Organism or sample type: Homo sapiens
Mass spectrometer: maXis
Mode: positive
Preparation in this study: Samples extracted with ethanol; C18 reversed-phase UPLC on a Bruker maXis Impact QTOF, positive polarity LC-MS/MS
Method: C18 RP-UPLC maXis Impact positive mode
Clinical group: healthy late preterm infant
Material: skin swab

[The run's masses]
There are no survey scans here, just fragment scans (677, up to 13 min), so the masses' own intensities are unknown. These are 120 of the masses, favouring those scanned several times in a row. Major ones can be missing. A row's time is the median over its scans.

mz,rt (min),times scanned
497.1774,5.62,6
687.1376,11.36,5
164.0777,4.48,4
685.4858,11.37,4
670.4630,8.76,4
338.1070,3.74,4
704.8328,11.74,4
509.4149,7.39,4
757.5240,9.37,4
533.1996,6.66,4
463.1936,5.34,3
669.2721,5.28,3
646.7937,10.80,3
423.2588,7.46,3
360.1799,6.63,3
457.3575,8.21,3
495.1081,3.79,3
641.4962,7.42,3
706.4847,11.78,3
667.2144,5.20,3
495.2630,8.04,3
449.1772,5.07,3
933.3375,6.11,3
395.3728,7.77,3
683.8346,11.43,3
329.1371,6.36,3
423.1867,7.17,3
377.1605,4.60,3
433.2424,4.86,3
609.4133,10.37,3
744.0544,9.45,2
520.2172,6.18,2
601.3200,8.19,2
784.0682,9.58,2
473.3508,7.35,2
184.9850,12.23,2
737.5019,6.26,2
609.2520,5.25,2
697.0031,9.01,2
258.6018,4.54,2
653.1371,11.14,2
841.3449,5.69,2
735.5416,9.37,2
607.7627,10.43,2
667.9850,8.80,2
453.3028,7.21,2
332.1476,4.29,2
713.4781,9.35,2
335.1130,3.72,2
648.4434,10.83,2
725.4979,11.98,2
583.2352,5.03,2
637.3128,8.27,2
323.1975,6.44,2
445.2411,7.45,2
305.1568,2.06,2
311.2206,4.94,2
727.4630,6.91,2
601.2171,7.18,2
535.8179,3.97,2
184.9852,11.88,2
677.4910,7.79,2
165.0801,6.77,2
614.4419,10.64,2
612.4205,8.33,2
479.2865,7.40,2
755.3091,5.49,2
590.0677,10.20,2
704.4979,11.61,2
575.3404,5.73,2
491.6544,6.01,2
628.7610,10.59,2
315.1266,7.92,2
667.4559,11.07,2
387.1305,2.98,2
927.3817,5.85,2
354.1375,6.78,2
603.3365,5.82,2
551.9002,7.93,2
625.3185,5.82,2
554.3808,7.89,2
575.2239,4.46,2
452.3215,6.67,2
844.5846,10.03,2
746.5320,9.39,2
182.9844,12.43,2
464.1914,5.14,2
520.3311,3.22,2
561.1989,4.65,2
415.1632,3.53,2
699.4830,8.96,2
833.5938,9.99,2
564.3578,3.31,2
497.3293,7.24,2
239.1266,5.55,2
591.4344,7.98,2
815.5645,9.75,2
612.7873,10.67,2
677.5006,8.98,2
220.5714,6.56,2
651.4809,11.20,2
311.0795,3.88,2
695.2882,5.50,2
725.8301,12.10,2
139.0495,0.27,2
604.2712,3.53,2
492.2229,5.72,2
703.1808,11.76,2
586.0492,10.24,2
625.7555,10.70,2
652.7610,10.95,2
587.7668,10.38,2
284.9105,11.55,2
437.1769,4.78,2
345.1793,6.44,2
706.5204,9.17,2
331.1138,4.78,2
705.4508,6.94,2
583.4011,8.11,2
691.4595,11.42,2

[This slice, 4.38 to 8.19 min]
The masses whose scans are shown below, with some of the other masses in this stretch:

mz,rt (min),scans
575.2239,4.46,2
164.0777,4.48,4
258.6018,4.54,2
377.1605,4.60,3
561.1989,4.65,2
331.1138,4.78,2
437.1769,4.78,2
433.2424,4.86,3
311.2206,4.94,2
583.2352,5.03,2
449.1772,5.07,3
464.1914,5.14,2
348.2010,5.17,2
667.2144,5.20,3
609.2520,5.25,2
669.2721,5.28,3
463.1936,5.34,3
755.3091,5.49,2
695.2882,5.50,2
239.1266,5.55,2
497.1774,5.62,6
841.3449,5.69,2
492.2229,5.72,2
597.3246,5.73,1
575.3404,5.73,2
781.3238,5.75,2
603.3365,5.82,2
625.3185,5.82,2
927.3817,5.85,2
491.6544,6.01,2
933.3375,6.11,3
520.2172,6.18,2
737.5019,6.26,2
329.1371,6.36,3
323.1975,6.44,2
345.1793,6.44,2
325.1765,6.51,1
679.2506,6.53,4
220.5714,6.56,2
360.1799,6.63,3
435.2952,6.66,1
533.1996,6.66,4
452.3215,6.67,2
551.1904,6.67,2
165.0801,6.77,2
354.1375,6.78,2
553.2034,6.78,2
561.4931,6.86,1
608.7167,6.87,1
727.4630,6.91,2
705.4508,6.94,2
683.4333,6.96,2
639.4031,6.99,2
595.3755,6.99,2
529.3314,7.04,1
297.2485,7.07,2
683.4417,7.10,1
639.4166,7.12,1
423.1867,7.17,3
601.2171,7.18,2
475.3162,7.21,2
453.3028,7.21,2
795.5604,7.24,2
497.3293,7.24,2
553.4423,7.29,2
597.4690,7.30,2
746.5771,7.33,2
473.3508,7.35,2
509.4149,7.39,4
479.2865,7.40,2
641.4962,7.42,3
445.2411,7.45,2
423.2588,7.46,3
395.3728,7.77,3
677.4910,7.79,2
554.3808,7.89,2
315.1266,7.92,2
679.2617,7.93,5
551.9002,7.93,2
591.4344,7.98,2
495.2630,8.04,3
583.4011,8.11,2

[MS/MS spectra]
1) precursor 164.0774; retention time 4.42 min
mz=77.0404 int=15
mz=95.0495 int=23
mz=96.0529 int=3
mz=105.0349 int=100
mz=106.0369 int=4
The ion is C10H11O2+. The selected precursor is its M+1 isotope peak. Confidence 0.95.

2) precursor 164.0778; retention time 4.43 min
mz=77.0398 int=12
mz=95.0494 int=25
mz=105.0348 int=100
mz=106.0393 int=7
The ion is C10H11O2+. The selected precursor is its M+1 isotope peak. Confidence 0.94.

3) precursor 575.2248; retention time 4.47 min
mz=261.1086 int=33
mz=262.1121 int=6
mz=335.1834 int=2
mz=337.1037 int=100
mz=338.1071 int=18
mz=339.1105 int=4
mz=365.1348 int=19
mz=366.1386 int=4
Best ion formula, uncertain: C31H36NaO9+. Confidence 0.60.
Assigned peaks:
- m/z 261.1086 C13H18NaO4+

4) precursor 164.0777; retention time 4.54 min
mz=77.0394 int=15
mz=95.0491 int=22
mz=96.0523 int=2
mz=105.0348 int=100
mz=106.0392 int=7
The ion is C10H11O2+. The selected precursor is its M+1 isotope peak. Confidence 0.95.

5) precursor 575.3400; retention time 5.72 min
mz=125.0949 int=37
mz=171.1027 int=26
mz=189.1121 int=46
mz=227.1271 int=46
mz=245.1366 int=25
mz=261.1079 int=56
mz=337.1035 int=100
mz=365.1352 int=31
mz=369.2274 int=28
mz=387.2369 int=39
Best ion formula, uncertain: C29H51O11+. Confidence 0.72.
Assigned peaks:
- m/z 125.0949 C8H13O+
- m/z 171.1027 C9H15O3+
- m/z 189.1121 C9H17O4+
- m/z 227.1271 C12H19O4+
- m/z 245.1366 C12H21O5+
- m/z 369.2274 C20H33O6+
- m/z 387.2369 C20H35O7+ (C9H16O4 lost)

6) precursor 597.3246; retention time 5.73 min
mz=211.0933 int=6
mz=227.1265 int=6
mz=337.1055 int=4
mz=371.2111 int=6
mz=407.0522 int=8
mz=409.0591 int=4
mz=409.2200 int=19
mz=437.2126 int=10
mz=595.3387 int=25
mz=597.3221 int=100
The ion is C29H50NaO11+. Confidence 0.95. Class: Glycerolipids. A better scan would help confirm this.
Assigned peaks:
- m/z 211.0933 C9H16NaO4+
- m/z 371.2111 C19H31O7+
- m/z 437.2126 C21H34NaO8+ (C8H16O3 lost)
- m/z 597.3221 C29H50NaO11+ (precursor)

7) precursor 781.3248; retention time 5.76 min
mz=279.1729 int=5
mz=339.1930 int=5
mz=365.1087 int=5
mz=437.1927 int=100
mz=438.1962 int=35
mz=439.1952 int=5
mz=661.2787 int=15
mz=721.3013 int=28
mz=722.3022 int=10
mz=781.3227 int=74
Likely formula C36H54O17 ([M+Na]+, ion C36H54NaO17+). A better scan would help confirm this. Confidence 0.80.
Assigned peaks:
- m/z 437.1927 C24H30NaO6+
- m/z 721.3013 C34H50NaO15+ (C2H4O2 lost)
- m/z 781.3227 C36H54NaO17+ (precursor)

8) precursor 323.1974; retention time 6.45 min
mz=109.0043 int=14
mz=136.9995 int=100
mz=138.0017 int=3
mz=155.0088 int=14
Likely butyl 3-dibutoxyphosphorylpropanoate, CCCCOC(=O)CCP(=O)(OCCCC)OCCCC (C15H31O5P, [M+H]+). Confidence 0.72. Class: Organic phosphonic acids and derivatives.
Assigned peaks:
- m/z 109.0043 C2H6O3P+
- m/z 136.9995 C3H6O4P+ (C12H26O lost)
- m/z 155.0088 C3H8O5P+ (C12H24 lost)
Structure candidates for C15H31O5P [M+H]+, most likely first:
- 72% butyl 3-dibutoxyphosphorylpropanoate, CCCCOC(=O)CCP(=O)(OCCCC)OCCCC
- 28% not listed

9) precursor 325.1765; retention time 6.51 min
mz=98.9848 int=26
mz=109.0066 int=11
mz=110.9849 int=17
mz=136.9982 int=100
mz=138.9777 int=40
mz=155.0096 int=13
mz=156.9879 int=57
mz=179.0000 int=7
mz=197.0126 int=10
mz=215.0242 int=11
Likely formula C14H29O6P ([M+H]+, ion C14H30O6P+). Confidence 0.75.
Assigned peaks:
- m/z 98.9848 H4O4P+
- m/z 109.0066 C2H6O3P+
- m/z 110.9849 CH4O4P+
- m/z 136.9982 C3H6O4P+ (C11H24O2 lost)
- m/z 138.9777 C2H4O5P+ (C12H26O lost)
- m/z 155.0096 C3H8O5P+ (C11H22O lost)
Structure candidates for C14H29O6P [M+H]+, most likely first:
- 10% CCCCOC(=O)COP(=O)(OCCCC)OCCCC (in silico)
- 90% not listed

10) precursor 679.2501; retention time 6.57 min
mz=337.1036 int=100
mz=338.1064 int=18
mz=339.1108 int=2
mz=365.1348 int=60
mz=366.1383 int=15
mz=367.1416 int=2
Likely formula C19H20O5 ([2M+Na]+, ion C38H40NaO10+). Another ion of the same compound would help confirm this. Confidence 0.74.

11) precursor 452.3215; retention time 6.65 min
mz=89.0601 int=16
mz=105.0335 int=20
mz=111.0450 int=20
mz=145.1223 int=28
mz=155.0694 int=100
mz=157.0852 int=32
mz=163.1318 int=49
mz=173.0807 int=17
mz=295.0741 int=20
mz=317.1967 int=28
Tentatively Bis[2-(2-butoxyethoxy)ethyl] hexandioate, CCCCOCCOCCOC(=O)CCCCC(=O)OCCOCCOCCCC (C22H42O8, [M+NH4]+). Confidence 0.66.
Assigned peaks:
- m/z 89.0601 C4H9O2+
- m/z 105.0335 C7H5O+
- m/z 111.0450 C6H7O2+
- m/z 145.1223 C8H17O2+
- m/z 155.0694 C8H11O3+
- m/z 157.0852 C8H13O3+
- m/z 163.1318 C8H19O3+
- m/z 173.0807 C8H13O4+
Structure candidates for C22H42O8 [M+NH4]+, most likely first:
- 66% Bis[2-(2-butoxyethoxy)ethyl] hexandioate, CCCCOCCOCCOC(=O)CCCCC(=O)OCCOCCOCCCC
- 5% bis[2-[2-(2-methylpropoxy)ethoxy]ethyl] hexanedioate, CC(C)COCCOCCOC(=O)CCCCC(=O)OCCOCCOCC(C)C
- 29% not listed

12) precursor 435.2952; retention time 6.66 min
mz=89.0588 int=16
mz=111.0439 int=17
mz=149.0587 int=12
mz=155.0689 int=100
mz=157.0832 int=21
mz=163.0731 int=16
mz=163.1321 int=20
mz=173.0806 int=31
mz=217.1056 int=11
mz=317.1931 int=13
Appears at about the same time as scan 11, and the two masses fit one molecule, C22H42O8, as [M+NH4]+ there and [M+H]+ here. Tentative: Bis[2-(2-butoxyethoxy)ethyl] hexandioate (C22H42O8, [M+H]+), CCCCOCCOCCOC(=O)CCCCC(=O)OCCOCCOCCCC, or a close isomer.
Assigned peaks:
- m/z 89.0588 C4H9O2+
- m/z 111.0439 C6H7O2+
- m/z 155.0689 C8H11O3+
- m/z 163.1321 C8H19O3+
- m/z 173.0806 C8H13O4+
- m/z 217.1056 C10H17O5+
- m/z 317.1931 C16H29O6+ (C6H14O2 lost)

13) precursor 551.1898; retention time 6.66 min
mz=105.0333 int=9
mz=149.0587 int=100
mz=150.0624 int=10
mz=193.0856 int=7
Best ion formula, uncertain: C30H31O10+. A better scan would help confirm this. Confidence 0.77.
Assigned peaks:
- m/z 105.0333 C7H5O+
- m/z 149.0587 C9H9O2+
- m/z 193.0856 C11H13O3+

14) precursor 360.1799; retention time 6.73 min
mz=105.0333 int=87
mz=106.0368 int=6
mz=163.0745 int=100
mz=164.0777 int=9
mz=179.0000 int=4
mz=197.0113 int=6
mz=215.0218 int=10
Tentatively Di(propylene glycol) dibenzoate, CC(COCC(C)OC(=O)c1ccccc1)OC(=O)c1ccccc1 (C20H22O5, [M+NH4]+). Confidence 0.62. Class: Benzene and substituted derivatives.
Assigned peaks:
- m/z 105.0333 C7H5O+
- m/z 163.0745 C10H11O2+ (C10H15NO3 lost)
Structure candidates for C20H22O5 [M+NH4]+, most likely first:
- 62% Di(propylene glycol) dibenzoate, CC(COCC(C)OC(=O)c1ccccc1)OC(=O)c1ccccc1
- 14% 2-(2-benzoyloxypropoxy)propyl benzoate, CC(COC(=O)c1ccccc1)OCC(C)OC(=O)c1ccccc1
- 6% 2-(1-benzoyloxypropan-2-yloxy)propyl benzoate, CC(COC(=O)c1ccccc1)OC(C)COC(=O)c1ccccc1
- 4% 3-(3-benzoyloxypropoxy)propyl benzoate, O=C(OCCCOCCCOC(=O)c1ccccc1)c1ccccc1
- 14% not listed

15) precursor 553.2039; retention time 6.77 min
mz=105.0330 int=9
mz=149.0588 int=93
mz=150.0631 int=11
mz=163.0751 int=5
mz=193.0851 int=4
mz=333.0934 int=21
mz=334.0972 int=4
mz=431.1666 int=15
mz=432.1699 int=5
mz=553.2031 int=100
Likely formula C28H34O10 ([M+Na]+, ion C28H34NaO10+). A better scan would help confirm this. Confidence 0.70.
Assigned peaks:
- m/z 333.0934 C15H18NaO7+
- m/z 553.2031 C28H34NaO10+ (precursor)
Structure candidates for C28H34O10 [M+Na]+, most likely first:
- 26% bis[2-(2-benzoyloxyethoxy)ethyl] hexanedioate, O=C(CCCCC(=O)OCCOCCOC(=O)c1ccccc1)OCCOCCOC(=O)c1ccccc1
- 74% not listed

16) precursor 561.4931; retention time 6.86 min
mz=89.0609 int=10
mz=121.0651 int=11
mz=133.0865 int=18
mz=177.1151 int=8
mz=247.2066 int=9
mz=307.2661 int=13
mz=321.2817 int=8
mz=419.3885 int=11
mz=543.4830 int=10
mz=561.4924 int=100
The ion is C36H65O4+. A better scan would help confirm this. Confidence 0.97.
Assigned peaks:
- m/z 121.0651 C8H9O+
- m/z 247.2066 C17H27O+
- m/z 307.2661 C20H35O2+
- m/z 321.2817 C21H37O2+
- m/z 419.3885 C28H51O2+ (C8H14O2 lost)
- m/z 543.4830 C36H63O3+ (H2O lost)
- m/z 561.4924 C36H65O4+ (precursor)

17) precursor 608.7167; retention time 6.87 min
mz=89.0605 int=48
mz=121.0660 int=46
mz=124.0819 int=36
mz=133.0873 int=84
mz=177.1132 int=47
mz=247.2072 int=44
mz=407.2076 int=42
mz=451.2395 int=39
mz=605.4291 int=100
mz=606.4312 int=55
Low-mass fragments fit 89.0605 C4H9O2+. Often a marker: 89.0605 (polyethylene glycol unit); isomers are possible.

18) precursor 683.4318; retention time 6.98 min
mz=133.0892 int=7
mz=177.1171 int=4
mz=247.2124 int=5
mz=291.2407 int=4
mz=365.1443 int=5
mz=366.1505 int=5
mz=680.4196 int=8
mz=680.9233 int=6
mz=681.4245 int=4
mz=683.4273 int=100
Best ion formula, uncertain: C35H64NaO11+. A better scan would help confirm this.

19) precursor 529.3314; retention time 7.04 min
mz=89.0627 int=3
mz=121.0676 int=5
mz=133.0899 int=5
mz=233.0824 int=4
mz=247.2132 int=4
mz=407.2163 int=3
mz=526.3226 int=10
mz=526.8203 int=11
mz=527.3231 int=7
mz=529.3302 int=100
Best ion formula, uncertain: C26H51NaO7P+. Another ion of the same compound would help confirm this.

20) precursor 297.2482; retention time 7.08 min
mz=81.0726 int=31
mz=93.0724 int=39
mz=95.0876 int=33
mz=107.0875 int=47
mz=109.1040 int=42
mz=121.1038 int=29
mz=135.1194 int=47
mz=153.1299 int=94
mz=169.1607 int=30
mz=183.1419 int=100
Low-mass fragments fit 95.0876 C7H11+.

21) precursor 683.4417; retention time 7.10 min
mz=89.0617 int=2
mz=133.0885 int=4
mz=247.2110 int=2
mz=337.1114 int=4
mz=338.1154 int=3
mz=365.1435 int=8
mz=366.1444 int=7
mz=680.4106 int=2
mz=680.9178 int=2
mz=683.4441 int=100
Best ion formula, uncertain: C35H64NaO11+. A better scan would help confirm this. Confidence 0.69.
Assigned peaks:
- m/z 89.0617 C4H9O2+
Structure candidates for C35H64O11 [M+Na]+, most likely first:
- 36% CCCCCCCCCc1ccc(OCCOCCOCCOCCOCCOCCOCCOCCOCCOCCO)cc1
- 64% not listed

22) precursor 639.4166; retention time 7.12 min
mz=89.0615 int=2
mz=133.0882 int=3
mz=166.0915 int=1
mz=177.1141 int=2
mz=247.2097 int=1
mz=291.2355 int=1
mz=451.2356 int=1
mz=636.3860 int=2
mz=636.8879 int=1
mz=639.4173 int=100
Best ion formula, uncertain: C33H60NaO10+. A better scan would help confirm this.

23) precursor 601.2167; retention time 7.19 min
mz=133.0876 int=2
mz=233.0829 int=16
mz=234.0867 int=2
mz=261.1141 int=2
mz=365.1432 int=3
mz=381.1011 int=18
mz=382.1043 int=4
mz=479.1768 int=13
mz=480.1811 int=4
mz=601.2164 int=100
Best ion formula, uncertain: C25H38NaO15+. This spectrum alone may not be enough to confirm it. Confidence 0.55.
Assigned peaks:
- m/z 133.0876 C6H13O3+
- m/z 233.0829 C13H13O4+
- m/z 261.1141 C15H17O4+
- m/z 601.2164 C25H38NaO15+ (precursor)

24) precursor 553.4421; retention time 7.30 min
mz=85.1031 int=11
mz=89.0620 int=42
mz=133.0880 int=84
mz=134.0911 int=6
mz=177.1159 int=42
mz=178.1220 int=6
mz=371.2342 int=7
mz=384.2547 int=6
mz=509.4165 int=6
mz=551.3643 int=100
Best ion formula, uncertain: C28H61N2O8+. Another ion of the same compound would help confirm this.

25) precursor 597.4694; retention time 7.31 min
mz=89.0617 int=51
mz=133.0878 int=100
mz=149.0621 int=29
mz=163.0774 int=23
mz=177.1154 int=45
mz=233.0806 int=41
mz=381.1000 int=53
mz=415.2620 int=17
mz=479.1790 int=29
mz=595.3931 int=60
Low-mass fragments fit 89.0617 C4H9O2+. Often a marker: 89.0617 (polyethylene glycol unit); isomers are possible.

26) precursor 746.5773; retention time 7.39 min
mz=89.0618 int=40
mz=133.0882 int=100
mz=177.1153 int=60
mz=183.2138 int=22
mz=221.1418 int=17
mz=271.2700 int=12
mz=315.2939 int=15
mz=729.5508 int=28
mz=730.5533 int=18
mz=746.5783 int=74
Precursor loses NH3 to 729.5508.

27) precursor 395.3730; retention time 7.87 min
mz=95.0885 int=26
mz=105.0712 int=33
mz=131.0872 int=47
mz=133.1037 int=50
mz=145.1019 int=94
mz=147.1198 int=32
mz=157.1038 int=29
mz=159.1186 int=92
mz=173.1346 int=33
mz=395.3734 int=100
Not annotated.

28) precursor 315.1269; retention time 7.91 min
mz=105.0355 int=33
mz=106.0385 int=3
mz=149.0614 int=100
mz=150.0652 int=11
[M+H]+ of C18H18O5; probably Diethylene glycol dibenzoate, O=C(OCCOCCOC(=O)c1ccccc1)c1ccccc1 or a near isomer. Confidence 0.89.
Assigned peaks:
- m/z 105.0355 C7H5O+
- m/z 149.0614 C9H9O2+ (C9H10O3 lost)
Structure candidates for C18H18O5 [M+H]+, most likely first:
- 45% Diethylene glycol dibenzoate, O=C(OCCOCCOC(=O)c1ccccc1)c1ccccc1
- 55% not listed

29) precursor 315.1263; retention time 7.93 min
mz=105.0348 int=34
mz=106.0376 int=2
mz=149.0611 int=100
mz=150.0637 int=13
[M+H]+ of C18H18O5; probably Diethylene glycol dibenzoate, O=C(OCCOCCOC(=O)c1ccccc1)c1ccccc1 or a near isomer. Confidence 0.89.
Assigned peaks:
- m/z 105.0348 C7H5O+
- m/z 149.0611 C9H9O2+ (C9H10O3 lost)
Structure candidates for C18H18O5 [M+H]+, most likely first:
- 45% Diethylene glycol dibenzoate, O=C(OCCOCCOC(=O)c1ccccc1)c1ccccc1
- 55% not listed

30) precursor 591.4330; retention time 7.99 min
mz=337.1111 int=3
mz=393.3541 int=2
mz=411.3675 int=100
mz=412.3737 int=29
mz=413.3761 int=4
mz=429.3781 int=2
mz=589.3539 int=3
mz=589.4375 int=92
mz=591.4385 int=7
Best ion formula, uncertain: C35H59O7+. A better scan would help confirm this.

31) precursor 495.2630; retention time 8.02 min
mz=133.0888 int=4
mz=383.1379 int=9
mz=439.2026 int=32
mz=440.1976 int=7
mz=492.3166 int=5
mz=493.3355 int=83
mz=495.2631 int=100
Best ion formula, uncertain: C30H40O4P+. A better scan would help confirm this.

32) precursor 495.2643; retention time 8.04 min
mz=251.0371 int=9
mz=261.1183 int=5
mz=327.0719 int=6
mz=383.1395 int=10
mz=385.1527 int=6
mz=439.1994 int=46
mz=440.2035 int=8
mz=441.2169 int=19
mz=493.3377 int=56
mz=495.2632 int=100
Likely formula C30H39O4P ([M+H]+, ion C30H40O4P+). A better scan would help confirm this. Confidence 0.73.
Assigned peaks:
- m/z 383.1395 C22H24O4P+ (C8H16 lost)
- m/z 385.1527 C22H26O4P+ (C8H14 lost)
- m/z 439.1994 C26H32O4P+ (C4H8 lost)
- m/z 441.2169 C26H34O4P+ (C4H6 lost)
- m/z 495.2632 C30H40O4P+ (precursor)
Structure candidates for C30H39O4P [M+H]+, most likely first:
- 33% tris(4-tert-butylphenyl) phosphate, CC(C)(C)c1ccc(OP(=O)(Oc2ccc(C(C)(C)C)cc2)Oc2ccc(C(C)(C)C)cc2)cc1
- 10% tris[4-(2-methylpropyl)phenyl] phosphate, CC(C)Cc1ccc(OP(=O)(Oc2ccc(CC(C)C)cc2)Oc2ccc(CC(C)C)cc2)cc1
- 57% not listed

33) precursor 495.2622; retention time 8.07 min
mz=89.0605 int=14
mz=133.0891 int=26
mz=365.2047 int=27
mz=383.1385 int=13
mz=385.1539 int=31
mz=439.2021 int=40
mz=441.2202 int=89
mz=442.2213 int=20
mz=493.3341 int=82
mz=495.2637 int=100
Likely formula C30H39O4P ([M+H]+, ion C30H40O4P+). A better scan would help confirm this. Confidence 0.72.
Assigned peaks:
- m/z 383.1385 C22H24O4P+ (C8H16 lost)
- m/z 385.1539 C22H26O4P+ (C8H14 lost)
- m/z 439.2021 C26H32O4P+ (C4H8 lost)
- m/z 441.2202 C26H34O4P+ (C4H6 lost)
- m/z 495.2637 C30H40O4P+ (precursor)
Structure candidates for C30H39O4P [M+H]+, most likely first:
- 33% tris(4-tert-butylphenyl) phosphate, CC(C)(C)c1ccc(OP(=O)(Oc2ccc(C(C)(C)C)cc2)Oc2ccc(C(C)(C)C)cc2)cc1
- 10% tris[4-(2-methylpropyl)phenyl] phosphate, CC(C)Cc1ccc(OP(=O)(Oc2ccc(CC(C)C)cc2)Oc2ccc(CC(C)C)cc2)cc1
- 57% not listed

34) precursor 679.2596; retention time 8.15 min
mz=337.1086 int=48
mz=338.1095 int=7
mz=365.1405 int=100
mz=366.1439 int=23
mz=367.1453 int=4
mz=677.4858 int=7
Formula candidates: C33H43O15+, score 0.37; C31H44NaO15+, score 0.08.

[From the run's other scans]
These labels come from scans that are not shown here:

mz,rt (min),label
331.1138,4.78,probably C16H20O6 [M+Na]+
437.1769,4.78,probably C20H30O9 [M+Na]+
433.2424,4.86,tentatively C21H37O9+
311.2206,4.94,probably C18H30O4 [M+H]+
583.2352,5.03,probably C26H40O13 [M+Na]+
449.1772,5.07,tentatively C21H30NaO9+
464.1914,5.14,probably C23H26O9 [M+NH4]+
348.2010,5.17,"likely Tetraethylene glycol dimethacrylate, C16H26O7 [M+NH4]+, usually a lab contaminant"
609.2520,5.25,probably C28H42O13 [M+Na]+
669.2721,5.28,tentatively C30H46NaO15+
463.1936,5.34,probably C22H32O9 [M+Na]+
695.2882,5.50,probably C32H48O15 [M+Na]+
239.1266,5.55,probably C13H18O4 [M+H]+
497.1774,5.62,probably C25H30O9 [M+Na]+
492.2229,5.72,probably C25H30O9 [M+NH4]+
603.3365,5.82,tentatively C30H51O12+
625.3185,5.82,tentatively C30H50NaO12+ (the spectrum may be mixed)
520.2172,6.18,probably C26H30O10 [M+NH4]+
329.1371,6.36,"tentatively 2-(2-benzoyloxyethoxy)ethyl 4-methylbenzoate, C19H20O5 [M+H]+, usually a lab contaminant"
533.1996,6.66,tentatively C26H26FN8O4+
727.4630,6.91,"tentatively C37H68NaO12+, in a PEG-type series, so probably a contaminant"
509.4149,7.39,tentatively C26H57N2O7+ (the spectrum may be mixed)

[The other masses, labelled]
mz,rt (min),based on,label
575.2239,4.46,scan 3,tentatively C31H36NaO9+
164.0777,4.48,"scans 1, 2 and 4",perhaps an isotope peak of C10H11O2+
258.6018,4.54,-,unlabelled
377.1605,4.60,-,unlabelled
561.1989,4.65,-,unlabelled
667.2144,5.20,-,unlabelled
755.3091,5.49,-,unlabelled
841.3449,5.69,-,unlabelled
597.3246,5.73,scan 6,probably C29H50NaO11+
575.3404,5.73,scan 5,tentatively C29H51O11+
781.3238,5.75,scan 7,probably C36H54O17 [M+Na]+
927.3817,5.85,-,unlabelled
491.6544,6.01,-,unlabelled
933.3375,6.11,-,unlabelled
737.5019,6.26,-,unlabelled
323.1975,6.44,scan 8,"likely butyl 3-dibutoxyphosphorylpropanoate, C15H31O5P [M+H]+, usually a lab contaminant"
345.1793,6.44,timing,"probably [M+Na]+ of the molecule that gives 323.1975 (likely butyl 3-dibutoxyphosphorylpropanoate), usually a lab contaminant"
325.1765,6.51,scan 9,probably C14H29O6P [M+H]+
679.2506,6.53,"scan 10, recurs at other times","probably C19H20O5 [2M+Na]+ (perhaps background, or a peak's tail)"
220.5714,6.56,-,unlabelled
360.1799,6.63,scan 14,"tentatively Di(propylene glycol) dibenzoate, C20H22O5 [M+NH4]+, usually a lab contaminant"
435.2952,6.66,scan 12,"tentatively Bis[2-(2-butoxyethoxy)ethyl] hexandioate or an isomer, C22H42O8 [M+H]+, usually a lab contaminant"
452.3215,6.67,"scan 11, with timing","probably [M+NH4]+ of the molecule that gives 435.2952 (tentatively Bis[2-(2-butoxyethoxy)ethyl] hexandioate or an isomer), usually a lab contaminant"
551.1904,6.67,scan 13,tentatively C30H31O10+
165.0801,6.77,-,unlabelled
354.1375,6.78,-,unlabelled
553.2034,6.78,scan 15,probably C28H34O10 [M+Na]+
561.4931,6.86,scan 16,probably C36H65O4+
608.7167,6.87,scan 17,unlabelled
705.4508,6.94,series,"likely an ethoxylated polymer, in a series with steps of C2H4O"
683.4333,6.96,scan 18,"tentatively C35H64NaO11+, in a PEG-type series, so probably a contaminant"
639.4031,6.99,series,"likely an ethoxylated polymer, in a series with steps of C2H4O"
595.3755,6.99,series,"likely an ethoxylated polymer, in a series with steps of C2H4O"
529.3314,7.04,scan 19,tentatively C26H51NaO7P+
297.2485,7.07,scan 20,unlabelled
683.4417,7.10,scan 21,"tentatively C35H64NaO11+, in a PEG-type series, so probably a contaminant"
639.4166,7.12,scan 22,"tentatively C33H60NaO10+, in a PEG-type series, so probably a contaminant"
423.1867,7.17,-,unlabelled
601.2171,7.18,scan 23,tentatively C25H38NaO15+
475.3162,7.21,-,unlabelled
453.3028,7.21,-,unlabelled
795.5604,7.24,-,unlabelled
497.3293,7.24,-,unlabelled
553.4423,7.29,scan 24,tentatively C28H61N2O8+
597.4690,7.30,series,"likely an ethoxylated polymer, in a series with steps of C2H4O"
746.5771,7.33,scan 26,unlabelled
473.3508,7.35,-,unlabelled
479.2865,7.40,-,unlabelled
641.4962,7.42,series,"likely an ethoxylated polymer, in a series with steps of C2H4O"
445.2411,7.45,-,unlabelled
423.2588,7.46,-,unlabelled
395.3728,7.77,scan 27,unlabelled
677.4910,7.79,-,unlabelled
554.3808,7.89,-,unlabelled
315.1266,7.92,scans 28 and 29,"likely Diethylene glycol dibenzoate or an isomer, C18H18O5 [M+H]+, usually a lab contaminant"
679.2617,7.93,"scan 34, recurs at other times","unlabelled (perhaps background, or a peak's tail)"
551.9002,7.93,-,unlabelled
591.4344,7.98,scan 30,tentatively C35H59O7+
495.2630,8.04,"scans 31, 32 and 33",probably C30H39O4P [M+H]+
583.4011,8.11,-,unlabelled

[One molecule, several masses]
- At 6.44 min, 2 masses probably come from one molecule, likely butyl 3-dibutoxyphosphorylpropanoate (C15H31O5P), usually a lab contaminant: 323.1975 [M+H]+ and 345.1793 [M+Na]+.
- At 6.66 min, 2 masses probably come from one molecule, tentatively Bis[2-(2-butoxyethoxy)ethyl] hexandioate or an isomer (C22H42O8), usually a lab contaminant: 435.2952 [M+H]+ and 452.3215 [M+NH4]+.